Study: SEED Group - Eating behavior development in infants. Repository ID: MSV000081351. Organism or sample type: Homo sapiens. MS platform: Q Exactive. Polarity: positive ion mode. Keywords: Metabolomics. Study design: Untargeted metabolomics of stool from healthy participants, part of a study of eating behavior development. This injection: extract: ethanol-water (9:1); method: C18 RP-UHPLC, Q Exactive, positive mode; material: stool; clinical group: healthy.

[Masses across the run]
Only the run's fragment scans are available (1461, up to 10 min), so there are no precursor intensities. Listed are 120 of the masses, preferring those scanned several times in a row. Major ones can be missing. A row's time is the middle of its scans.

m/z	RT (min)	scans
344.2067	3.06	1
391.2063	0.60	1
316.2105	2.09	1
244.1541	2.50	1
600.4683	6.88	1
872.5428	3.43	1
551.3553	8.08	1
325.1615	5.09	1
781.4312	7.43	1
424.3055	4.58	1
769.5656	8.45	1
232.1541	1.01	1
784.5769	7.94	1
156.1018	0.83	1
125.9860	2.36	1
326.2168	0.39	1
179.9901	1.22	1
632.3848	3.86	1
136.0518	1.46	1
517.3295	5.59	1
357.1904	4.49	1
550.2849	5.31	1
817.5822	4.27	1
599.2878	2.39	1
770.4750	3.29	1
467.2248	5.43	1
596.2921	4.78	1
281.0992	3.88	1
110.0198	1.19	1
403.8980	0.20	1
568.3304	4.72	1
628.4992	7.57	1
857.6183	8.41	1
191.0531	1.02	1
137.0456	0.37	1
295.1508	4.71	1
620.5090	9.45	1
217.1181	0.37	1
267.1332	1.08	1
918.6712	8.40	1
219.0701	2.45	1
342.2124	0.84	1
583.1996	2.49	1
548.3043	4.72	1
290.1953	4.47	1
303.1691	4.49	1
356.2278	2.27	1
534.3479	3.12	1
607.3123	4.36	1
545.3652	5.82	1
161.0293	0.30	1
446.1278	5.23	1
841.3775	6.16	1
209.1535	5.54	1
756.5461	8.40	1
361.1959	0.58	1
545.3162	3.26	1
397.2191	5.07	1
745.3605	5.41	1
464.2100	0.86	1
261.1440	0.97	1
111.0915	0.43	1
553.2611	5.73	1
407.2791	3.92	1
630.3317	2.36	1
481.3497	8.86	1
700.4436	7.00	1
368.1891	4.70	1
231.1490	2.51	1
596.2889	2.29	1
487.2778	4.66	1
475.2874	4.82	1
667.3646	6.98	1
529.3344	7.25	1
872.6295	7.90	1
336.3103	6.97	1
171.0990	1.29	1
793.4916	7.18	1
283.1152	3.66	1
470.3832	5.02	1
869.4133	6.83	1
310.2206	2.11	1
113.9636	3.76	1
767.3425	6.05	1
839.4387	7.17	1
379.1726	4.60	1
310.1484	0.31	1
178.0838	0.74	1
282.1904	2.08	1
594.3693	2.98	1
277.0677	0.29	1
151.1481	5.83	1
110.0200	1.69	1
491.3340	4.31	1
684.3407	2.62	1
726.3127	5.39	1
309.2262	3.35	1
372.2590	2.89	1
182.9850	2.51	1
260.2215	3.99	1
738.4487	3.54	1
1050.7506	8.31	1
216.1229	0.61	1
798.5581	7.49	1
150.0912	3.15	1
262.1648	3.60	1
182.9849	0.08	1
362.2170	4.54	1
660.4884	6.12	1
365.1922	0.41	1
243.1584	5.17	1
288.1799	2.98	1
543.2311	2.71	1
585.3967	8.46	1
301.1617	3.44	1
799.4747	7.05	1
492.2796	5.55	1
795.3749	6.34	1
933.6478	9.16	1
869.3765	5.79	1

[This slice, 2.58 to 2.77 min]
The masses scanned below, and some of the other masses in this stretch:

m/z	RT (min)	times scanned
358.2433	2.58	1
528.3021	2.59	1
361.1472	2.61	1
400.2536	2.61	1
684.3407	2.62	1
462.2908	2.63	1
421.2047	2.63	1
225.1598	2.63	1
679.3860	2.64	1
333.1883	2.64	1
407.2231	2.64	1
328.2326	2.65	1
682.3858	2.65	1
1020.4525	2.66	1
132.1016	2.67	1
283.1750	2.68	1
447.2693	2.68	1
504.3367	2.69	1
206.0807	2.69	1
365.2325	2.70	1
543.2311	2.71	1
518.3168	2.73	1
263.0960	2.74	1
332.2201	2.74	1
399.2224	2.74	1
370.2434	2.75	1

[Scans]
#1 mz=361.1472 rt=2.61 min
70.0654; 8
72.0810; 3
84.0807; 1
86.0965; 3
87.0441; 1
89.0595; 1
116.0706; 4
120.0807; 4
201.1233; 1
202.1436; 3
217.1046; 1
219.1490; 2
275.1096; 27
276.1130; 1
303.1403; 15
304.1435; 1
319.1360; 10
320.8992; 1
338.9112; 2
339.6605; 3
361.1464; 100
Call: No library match. Formula: undetermined. Neutral losses: C2H2O to 319.1360. Small ions: 120.0807 C8H10N+, 116.0706 C5H10NO2+, 87.0441 C4H7O2+, 86.0965 C5H12N+, 72.0810 C4H10N+, 70.0654 C4H8N+.

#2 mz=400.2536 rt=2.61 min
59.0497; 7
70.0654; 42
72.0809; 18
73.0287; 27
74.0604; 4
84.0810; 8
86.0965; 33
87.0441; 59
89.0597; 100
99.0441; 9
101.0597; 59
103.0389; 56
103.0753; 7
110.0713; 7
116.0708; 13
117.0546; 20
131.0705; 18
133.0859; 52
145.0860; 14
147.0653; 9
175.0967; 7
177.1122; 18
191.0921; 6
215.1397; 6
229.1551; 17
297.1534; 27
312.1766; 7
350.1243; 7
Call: Composition C17H38NO9+; not identified further. Estimated probability 0.98.
Assigned peaks:
- 297.1534 C12H25O8+
- 191.0921 C8H15O5+
- 177.1122 C8H17O4+
- 175.0967 C8H15O4+
- 147.0653 C6H11O4+
- 145.0860 C7H13O3+
- 131.0705 C6H11O3+
- 117.0546 C5H9O3+
- 103.0753 C5H11O2+
- 103.0389 C4H7O3+
- 101.0597 C5H9O2+
- 99.0441 C5H7O2+
- 89.0597 C4H9O2+
- 87.0441 C4H7O2+
- 73.0287 C3H5O2+
- 59.0497 C3H7O+

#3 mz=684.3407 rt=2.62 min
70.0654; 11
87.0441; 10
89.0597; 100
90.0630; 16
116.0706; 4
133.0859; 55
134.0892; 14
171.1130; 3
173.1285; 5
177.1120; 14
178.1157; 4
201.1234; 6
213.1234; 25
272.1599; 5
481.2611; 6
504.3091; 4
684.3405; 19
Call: C28H55NNaO16+; most likely C28H55NO16 as [M+Na]+. No structure assigned. Another ion of the same compound would help confirm this. Estimated probability 0.83.
Assigned peaks:
- 684.3405 precursor
- 481.2611 C20H42NaO11+
- 177.1120 C8H17O4+
- 89.0597 C4H9O2+
- 87.0441 C4H7O2+
- 70.0654 C4H8N+

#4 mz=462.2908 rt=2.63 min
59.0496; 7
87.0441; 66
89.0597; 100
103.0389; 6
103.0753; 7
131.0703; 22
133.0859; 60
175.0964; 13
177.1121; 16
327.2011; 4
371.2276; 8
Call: Tentatively OCCOCCOCCOCCOCCOCCOCCOCCOCCOCO or a related isomer (C19H40O11, [M+NH4]+). Estimated probability 0.51.
Assigned peaks:
- 371.2276 C16H35O9+ (C3H9NO2 lost)
- 327.2011 C14H31O8+
- 177.1121 C8H17O4+
- 175.0964 C8H15O4+
- 131.0703 C6H11O3+
- 103.0753 C5H11O2+
- 103.0389 C4H7O3+
- 89.0597 C4H9O2+
- 87.0441 C4H7O2+
- 59.0496 C3H7O+

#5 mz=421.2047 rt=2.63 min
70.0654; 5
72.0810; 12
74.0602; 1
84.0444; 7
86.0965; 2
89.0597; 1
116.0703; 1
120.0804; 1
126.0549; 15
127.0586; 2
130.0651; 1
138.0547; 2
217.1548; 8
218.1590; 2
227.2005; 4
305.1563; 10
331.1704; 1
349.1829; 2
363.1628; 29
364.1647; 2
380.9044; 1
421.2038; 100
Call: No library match. Formula: undetermined. Small ions: 138.0547 C7H8NO2+, 126.0549 C6H8NO2+, 120.0804 C8H10N+, 86.0965 C5H12N+, 84.0444 C4H6NO+, 72.0810 C4H10N+, 70.0654 C4H8N+.

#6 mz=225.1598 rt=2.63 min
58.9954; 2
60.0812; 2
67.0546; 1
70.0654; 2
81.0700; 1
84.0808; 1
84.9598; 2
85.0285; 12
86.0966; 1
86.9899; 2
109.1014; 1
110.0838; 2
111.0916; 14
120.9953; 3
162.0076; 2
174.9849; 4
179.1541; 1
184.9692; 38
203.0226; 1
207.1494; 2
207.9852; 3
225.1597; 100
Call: Ion formula probably C12H21N2O2+. This scan alone may not settle the call.

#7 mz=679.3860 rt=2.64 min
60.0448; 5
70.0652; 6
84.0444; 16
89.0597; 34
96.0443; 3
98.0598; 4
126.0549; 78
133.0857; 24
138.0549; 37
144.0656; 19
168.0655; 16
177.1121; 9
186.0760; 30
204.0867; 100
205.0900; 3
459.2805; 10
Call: Elutes with scan 3, and together they fit one molecule, C28H55NO16, as [M+Na]+ there and [M+NH4]+ here. So this ion is probably C28H59N2O16+.
Possible structures for C28H55NO16 [M+NH4]+ (probability):
- CC(=O)NC1C(OCCOCCOCCOCCOCCOCCOCCOCCOCCOCCO)OC(CO)C(O)C1O (in silico): 0.15
- CC(=O)NCC1OC(OCCOCCOCCOCCOCCOCCOCCOCCOCCOCCO)C(O)C(O)C1O (in silico): 0.03
- something else: 0.82
Assigned peaks:
- 459.2805 C20H43O11+
- 204.0867 C8H14NO5+
- 186.0760 C8H12NO4+
- 177.1121 C8H17O4+
- 168.0655 C8H10NO3+
- 144.0656 C6H10NO3+
- 138.0549 C7H8NO2+
- 126.0549 C6H8NO2+
- 89.0597 C4H9O2+
- 84.0444 C4H6NO+
- 70.0652 C4H8N+
- 60.0448 C2H6NO+

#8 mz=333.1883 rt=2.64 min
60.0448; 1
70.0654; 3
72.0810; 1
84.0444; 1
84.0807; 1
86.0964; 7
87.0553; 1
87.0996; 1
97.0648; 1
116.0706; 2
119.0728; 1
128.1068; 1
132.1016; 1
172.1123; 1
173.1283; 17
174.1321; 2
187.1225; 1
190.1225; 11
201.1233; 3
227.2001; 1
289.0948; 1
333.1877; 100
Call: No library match. Formula: undetermined. Small ions: 173.1283 C8H17N2O2+, 132.1016 C6H14NO2+, 128.1068 C7H14NO+, 116.0706 C5H10NO2+, 97.0648 C6H9O+, 87.0553 C3H7N2O+, 86.0964 C5H12N+, 72.0810 C4H10N+, 70.0654 C4H8N+, 60.0448 C2H6NO+.

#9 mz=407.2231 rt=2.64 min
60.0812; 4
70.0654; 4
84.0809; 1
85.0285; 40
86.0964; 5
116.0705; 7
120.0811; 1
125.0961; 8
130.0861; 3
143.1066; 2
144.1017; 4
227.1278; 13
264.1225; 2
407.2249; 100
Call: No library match. Formula: undetermined. Small ions: 144.1017 C7H14NO2+, 143.1066 C8H15O2+, 130.0861 C6H12NO2+, 125.0961 C8H13O+, 116.0705 C5H10NO2+, 86.0964 C5H12N+, 85.0285 C4H5O2+, 70.0654 C4H8N+, 60.0812 C3H10N+.

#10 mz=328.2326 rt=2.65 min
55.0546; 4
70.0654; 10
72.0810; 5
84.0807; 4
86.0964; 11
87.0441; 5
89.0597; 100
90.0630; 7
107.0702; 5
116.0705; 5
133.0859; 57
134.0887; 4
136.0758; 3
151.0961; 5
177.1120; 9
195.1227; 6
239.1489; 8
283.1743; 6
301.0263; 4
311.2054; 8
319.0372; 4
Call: C14H34NO7+; most likely C14H30O7 as [M+NH4]+. No structure assigned. Estimated probability 0.91.
Possible structures for C14H30O7 [M+NH4]+ (probability):
- CCOCCOCCOCCOCCOCCOCCO: 0.48
- CCC(O)COCCOCCOCCOCCOCCO: 0.03
- something else: 0.49
Assigned peaks:
- 311.2054 C14H31O7+ (NH3 lost)
- 283.1743 C12H27O7+ (C2H7N lost)
- 239.1489 C10H23O6+ (C4H11NO lost)
- 195.1227 C8H19O5+
- 177.1120 C8H17O4+
- 151.0961 C6H15O4+
- 107.0702 C4H11O3+
- 89.0597 C4H9O2+
- 87.0441 C4H7O2+
- 55.0546 C4H7+

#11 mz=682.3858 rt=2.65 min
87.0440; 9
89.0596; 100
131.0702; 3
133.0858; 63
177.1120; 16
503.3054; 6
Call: C28H60NO17+; most likely C28H56O17 as [M+NH4]+. No structure assigned. Estimated probability 0.94.
Possible structures for C28H56O17 [M+NH4]+ (probability):
- OCCOCCOCCOCCOCCOCCOCCOCCOCCOCCOCCOC1OC(CO)C(O)C(O)C1O (in silico): 0.16
- something else: 0.84
Assigned peaks:
- 503.3054 C22H47O12+
- 177.1120 C8H17O4+
- 89.0596 C4H9O2+
- 87.0440 C4H7O2+

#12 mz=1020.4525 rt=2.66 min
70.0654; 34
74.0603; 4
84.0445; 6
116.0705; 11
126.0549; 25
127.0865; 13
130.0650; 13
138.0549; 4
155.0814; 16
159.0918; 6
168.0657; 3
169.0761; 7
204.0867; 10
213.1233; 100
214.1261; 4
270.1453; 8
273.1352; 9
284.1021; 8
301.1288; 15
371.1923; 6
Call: Ion formula probably C45H66N9O18+. Estimated probability 0.51.
Assigned peaks:
- 284.1021 C15H14N3O3+
- 273.1352 C14H17N4O2+
- 213.1233 C10H17N2O3+
- 204.0867 C8H14NO5+
- 169.0761 C11H9N2+
- 159.0918 C10H11N2+
- 155.0814 C7H11N2O2+
- 138.0549 C7H8NO2+
- 130.0650 C9H8N+
- 127.0865 C6H11N2O+
- 126.0549 C6H8NO2+
- 116.0705 C5H10NO2+
- 84.0445 C4H6NO+
- 70.0654 C4H8N+

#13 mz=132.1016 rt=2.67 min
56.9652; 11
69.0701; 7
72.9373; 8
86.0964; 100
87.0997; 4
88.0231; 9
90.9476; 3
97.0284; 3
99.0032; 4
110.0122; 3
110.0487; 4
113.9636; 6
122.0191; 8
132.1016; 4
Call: C6H14NO2+; most likely C6H13NO2 as [M+H]+. No structure assigned. Estimated probability 0.97.
Possible structures for C6H13NO2 [M+H]+ (probability):
- Leucine, CC(C)CC(N)C(=O)O: 0.49
- Isoleucine, CCC(C)C(N)C(=O)O: 0.08
- Norleucine, CCCCC(N)C(=O)O: 0.03
- something else: 0.40
Assigned peaks:
- 132.1016 precursor
- 86.0964 C5H12N+ (CH2O2 lost)
- 69.0701 C5H9+ (CH5NO2 lost)

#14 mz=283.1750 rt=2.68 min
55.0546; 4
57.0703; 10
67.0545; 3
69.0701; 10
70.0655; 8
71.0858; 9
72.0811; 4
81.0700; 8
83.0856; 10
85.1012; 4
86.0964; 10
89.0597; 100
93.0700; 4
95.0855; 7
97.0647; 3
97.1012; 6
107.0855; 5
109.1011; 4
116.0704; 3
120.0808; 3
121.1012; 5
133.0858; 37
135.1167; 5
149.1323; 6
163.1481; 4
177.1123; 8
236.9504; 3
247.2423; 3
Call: [M+H]+ of C12H26O7; best candidate, uncertain: Hexaethylene glycol, OCCOCCOCCOCCOCCOCCO. Estimated probability 0.65. Class: Organooxygen compounds.
Possible structures for C12H26O7 [M+H]+ (probability):
- Hexaethylene glycol, OCCOCCOCCOCCOCCOCCO: 0.65
- something else: 0.35
Assigned peaks:
- 177.1123 C8H17O4+
- 149.1323 C11H17+
- 135.1167 C10H15+
- 121.1012 C9H13+
- 109.1011 C8H13+
- 107.0855 C8H11+
- 97.1012 C7H13+
- 95.0855 C7H11+
- 89.0597 C4H9O2+
- 85.1012 C6H13+
- 83.0856 C6H11+
- 81.0700 C6H9+
- 71.0858 C5H11+
- 69.0701 C5H9+
- 57.0703 C4H9+
- 55.0546 C4H7+

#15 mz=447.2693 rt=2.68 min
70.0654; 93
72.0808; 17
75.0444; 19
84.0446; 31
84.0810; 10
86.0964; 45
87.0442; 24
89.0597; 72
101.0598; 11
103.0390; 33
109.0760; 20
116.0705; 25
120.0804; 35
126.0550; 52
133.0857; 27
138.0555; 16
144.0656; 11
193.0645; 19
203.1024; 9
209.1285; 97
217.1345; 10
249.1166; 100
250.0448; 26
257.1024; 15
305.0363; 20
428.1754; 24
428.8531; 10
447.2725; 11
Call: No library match. Formula: undetermined. Small ions: 144.0656 C6H10NO3+, 138.0555 C7H8NO2+, 126.0550 C6H8NO2+, 120.0804 C8H10N+, 116.0705 C5H10NO2+, 109.0760 C6H9N2+, 103.0390 C4H7O3+, 101.0598 C5H9O2+, 89.0597 C4H9O2+, 87.0442 C4H7O2+, 86.0964 C5H12N+, 84.0810 C5H10N+, 84.0446 C4H6NO+, 75.0444 C3H7O2+, 72.0808 C4H10N+, 70.0654 C4H8N+.

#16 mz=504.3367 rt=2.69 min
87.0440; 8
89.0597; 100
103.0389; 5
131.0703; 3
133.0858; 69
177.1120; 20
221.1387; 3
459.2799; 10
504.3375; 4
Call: [M+NH4]+ of C22H46O11; best candidate, uncertain: CCOCCOCCOCCOCCOCCOCCOCCOCCOCCOCCO. Estimated probability 0.64.
Possible structures for C22H46O11 [M+NH4]+ (probability):
- CCOCCOCCOCCOCCOCCOCCOCCOCCOCCOCCO: 0.64
- OCCOCCOCCOCCOCCCCOCCOCCOCCOCCOCCO: 0.03
- something else: 0.33
Assigned peaks:
- 504.3375 precursor
- 459.2799 C20H43O11+ (C2H7N lost)
- 177.1120 C8H17O4+
- 103.0389 C4H7O3+
- 89.0597 C4H9O2+
- 87.0440 C4H7O2+

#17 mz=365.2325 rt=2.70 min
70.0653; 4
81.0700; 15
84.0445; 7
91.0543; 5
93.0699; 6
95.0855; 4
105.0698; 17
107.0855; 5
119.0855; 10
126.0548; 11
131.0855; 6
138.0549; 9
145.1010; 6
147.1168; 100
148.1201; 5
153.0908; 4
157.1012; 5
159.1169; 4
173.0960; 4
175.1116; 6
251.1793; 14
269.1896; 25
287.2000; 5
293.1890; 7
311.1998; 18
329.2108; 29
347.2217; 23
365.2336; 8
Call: Composition C21H33O5+; not identified further. Estimated probability 1.00.
Assigned peaks:
- 365.2336 precursor
- 347.2217 C21H31O4+ (H2O lost)
- 329.2108 C21H29O3+ (2 H2O lost)
- 311.1998 C21H27O2+ (3 H2O lost)
- 293.1890 C21H25O+
- 287.2000 C19H27O2+ (C2H6O3 lost)
- 269.1896 C19H25O+
- 251.1793 C19H23+
- 175.1116 C12H15O+
- 173.0960 C12H13O+
- 159.1169 C12H15+
- 157.1012 C12H13+
- 153.0908 C9H13O2+
- 147.1168 C11H15+
- 145.1010 C11H13+
- 131.0855 C10H11+
- 119.0855 C9H11+
- 107.0855 C8H11+
- 105.0698 C8H9+
- 95.0855 C7H11+
- 93.0699 C7H9+
- 91.0543 C7H7+
- 81.0700 C6H9+

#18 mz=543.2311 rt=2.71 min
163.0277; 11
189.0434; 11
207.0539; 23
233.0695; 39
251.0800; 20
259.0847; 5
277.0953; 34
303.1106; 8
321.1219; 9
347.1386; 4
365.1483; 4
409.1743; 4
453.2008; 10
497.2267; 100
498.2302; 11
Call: Ion formula probably C26H36N2NaO9+. Another ion of the same compound would help confirm this. Estimated probability 0.73.
Assigned peaks:
- 497.2267 C25H34N2NaO7+ (CH2O2 lost)
- 365.1483 C19H22N2NaO4+
- 321.1219 C17H18N2NaO3+
- 303.1106 C17H16N2NaO2+
- 277.0953 C15H14N2NaO2+
- 259.0847 C15H12N2NaO+
- 251.0800 C13H12N2NaO2+

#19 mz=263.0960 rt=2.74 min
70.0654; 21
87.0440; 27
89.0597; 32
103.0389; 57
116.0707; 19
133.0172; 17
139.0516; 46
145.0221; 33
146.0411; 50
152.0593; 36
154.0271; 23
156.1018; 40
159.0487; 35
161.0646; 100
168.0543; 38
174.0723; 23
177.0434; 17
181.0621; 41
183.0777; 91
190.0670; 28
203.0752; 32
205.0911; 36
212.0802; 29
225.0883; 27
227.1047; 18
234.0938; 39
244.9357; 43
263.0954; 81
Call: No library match. Formula: undetermined. Neutral losses: C2H4O2 to 203.0752. Small ions: 103.0389 C4H7O3+, 89.0597 C4H9O2+, 87.0440 C4H7O2+, 70.0654 C4H8N+.

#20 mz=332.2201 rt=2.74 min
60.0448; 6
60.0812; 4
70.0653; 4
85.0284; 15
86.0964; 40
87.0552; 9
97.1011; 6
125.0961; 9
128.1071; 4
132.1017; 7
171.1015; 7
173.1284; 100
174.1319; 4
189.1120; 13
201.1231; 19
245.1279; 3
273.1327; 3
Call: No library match. Formula: undetermined. Small ions: 171.1015 C9H15O3+, 132.1017 C6H14NO2+, 125.0961 C8H13O+, 97.1011 C7H13+, 87.0552 C3H7N2O+, 86.0964 C5H12N+, 85.0284 C4H5O2+, 60.0448 C2H6NO+.

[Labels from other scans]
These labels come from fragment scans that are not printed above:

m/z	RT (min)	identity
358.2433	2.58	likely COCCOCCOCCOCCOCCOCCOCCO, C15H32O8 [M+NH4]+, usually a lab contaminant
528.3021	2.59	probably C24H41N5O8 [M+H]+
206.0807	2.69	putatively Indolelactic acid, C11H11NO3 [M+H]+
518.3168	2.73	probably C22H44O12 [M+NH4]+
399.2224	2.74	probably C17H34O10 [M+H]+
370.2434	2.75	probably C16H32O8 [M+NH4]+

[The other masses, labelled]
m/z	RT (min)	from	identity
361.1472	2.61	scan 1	unlabelled
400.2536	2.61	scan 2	C17H38NO9+
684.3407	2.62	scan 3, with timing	probably [M+Na]+ of the molecule that gives 679.3860 (C28H55NO16)
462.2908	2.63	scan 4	tentatively OCCOCCOCCOCCOCCOCCOCCOCCOCCOCO or an isomer, C19H40O11 [M+NH4]+, usually a lab contaminant
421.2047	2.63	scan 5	unlabelled
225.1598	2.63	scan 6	tentatively C12H21N2O2+
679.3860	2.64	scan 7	probably C28H55NO16 [M+NH4]+
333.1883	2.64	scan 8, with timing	probably [M+Na]+ of the molecule that gives 328.2326 (C14H30O7)
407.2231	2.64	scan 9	unlabelled
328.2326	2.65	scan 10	probably C14H30O7 [M+NH4]+
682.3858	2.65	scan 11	probably C28H56O17 [M+NH4]+, in a PEG-type series, so probably a contaminant
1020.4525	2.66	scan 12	tentatively C45H66N9O18+
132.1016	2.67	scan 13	probably C6H13NO2 [M+H]+
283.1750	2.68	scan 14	tentatively Hexaethylene glycol, C12H26O7 [M+H]+, usually a lab contaminant
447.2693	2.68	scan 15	unlabelled
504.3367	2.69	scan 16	tentatively CCOCCOCCOCCOCCOCCOCCOCCOCCOCCOCCO, C22H46O11 [M+NH4]+, usually a lab contaminant
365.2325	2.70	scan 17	C21H33O5+
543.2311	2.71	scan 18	tentatively C26H36N2NaO9+
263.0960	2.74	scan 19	unlabelled
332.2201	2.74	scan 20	unlabelled

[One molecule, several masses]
- At 2.64 min, 2 masses probably come from one molecule, C28H55NO16: 679.3860 [M+NH4]+ and 684.3407 [M+Na]+.
- At 2.65 min, 2 masses probably come from one molecule, C14H30O7: 328.2326 [M+NH4]+ and 333.1883 [M+Na]+.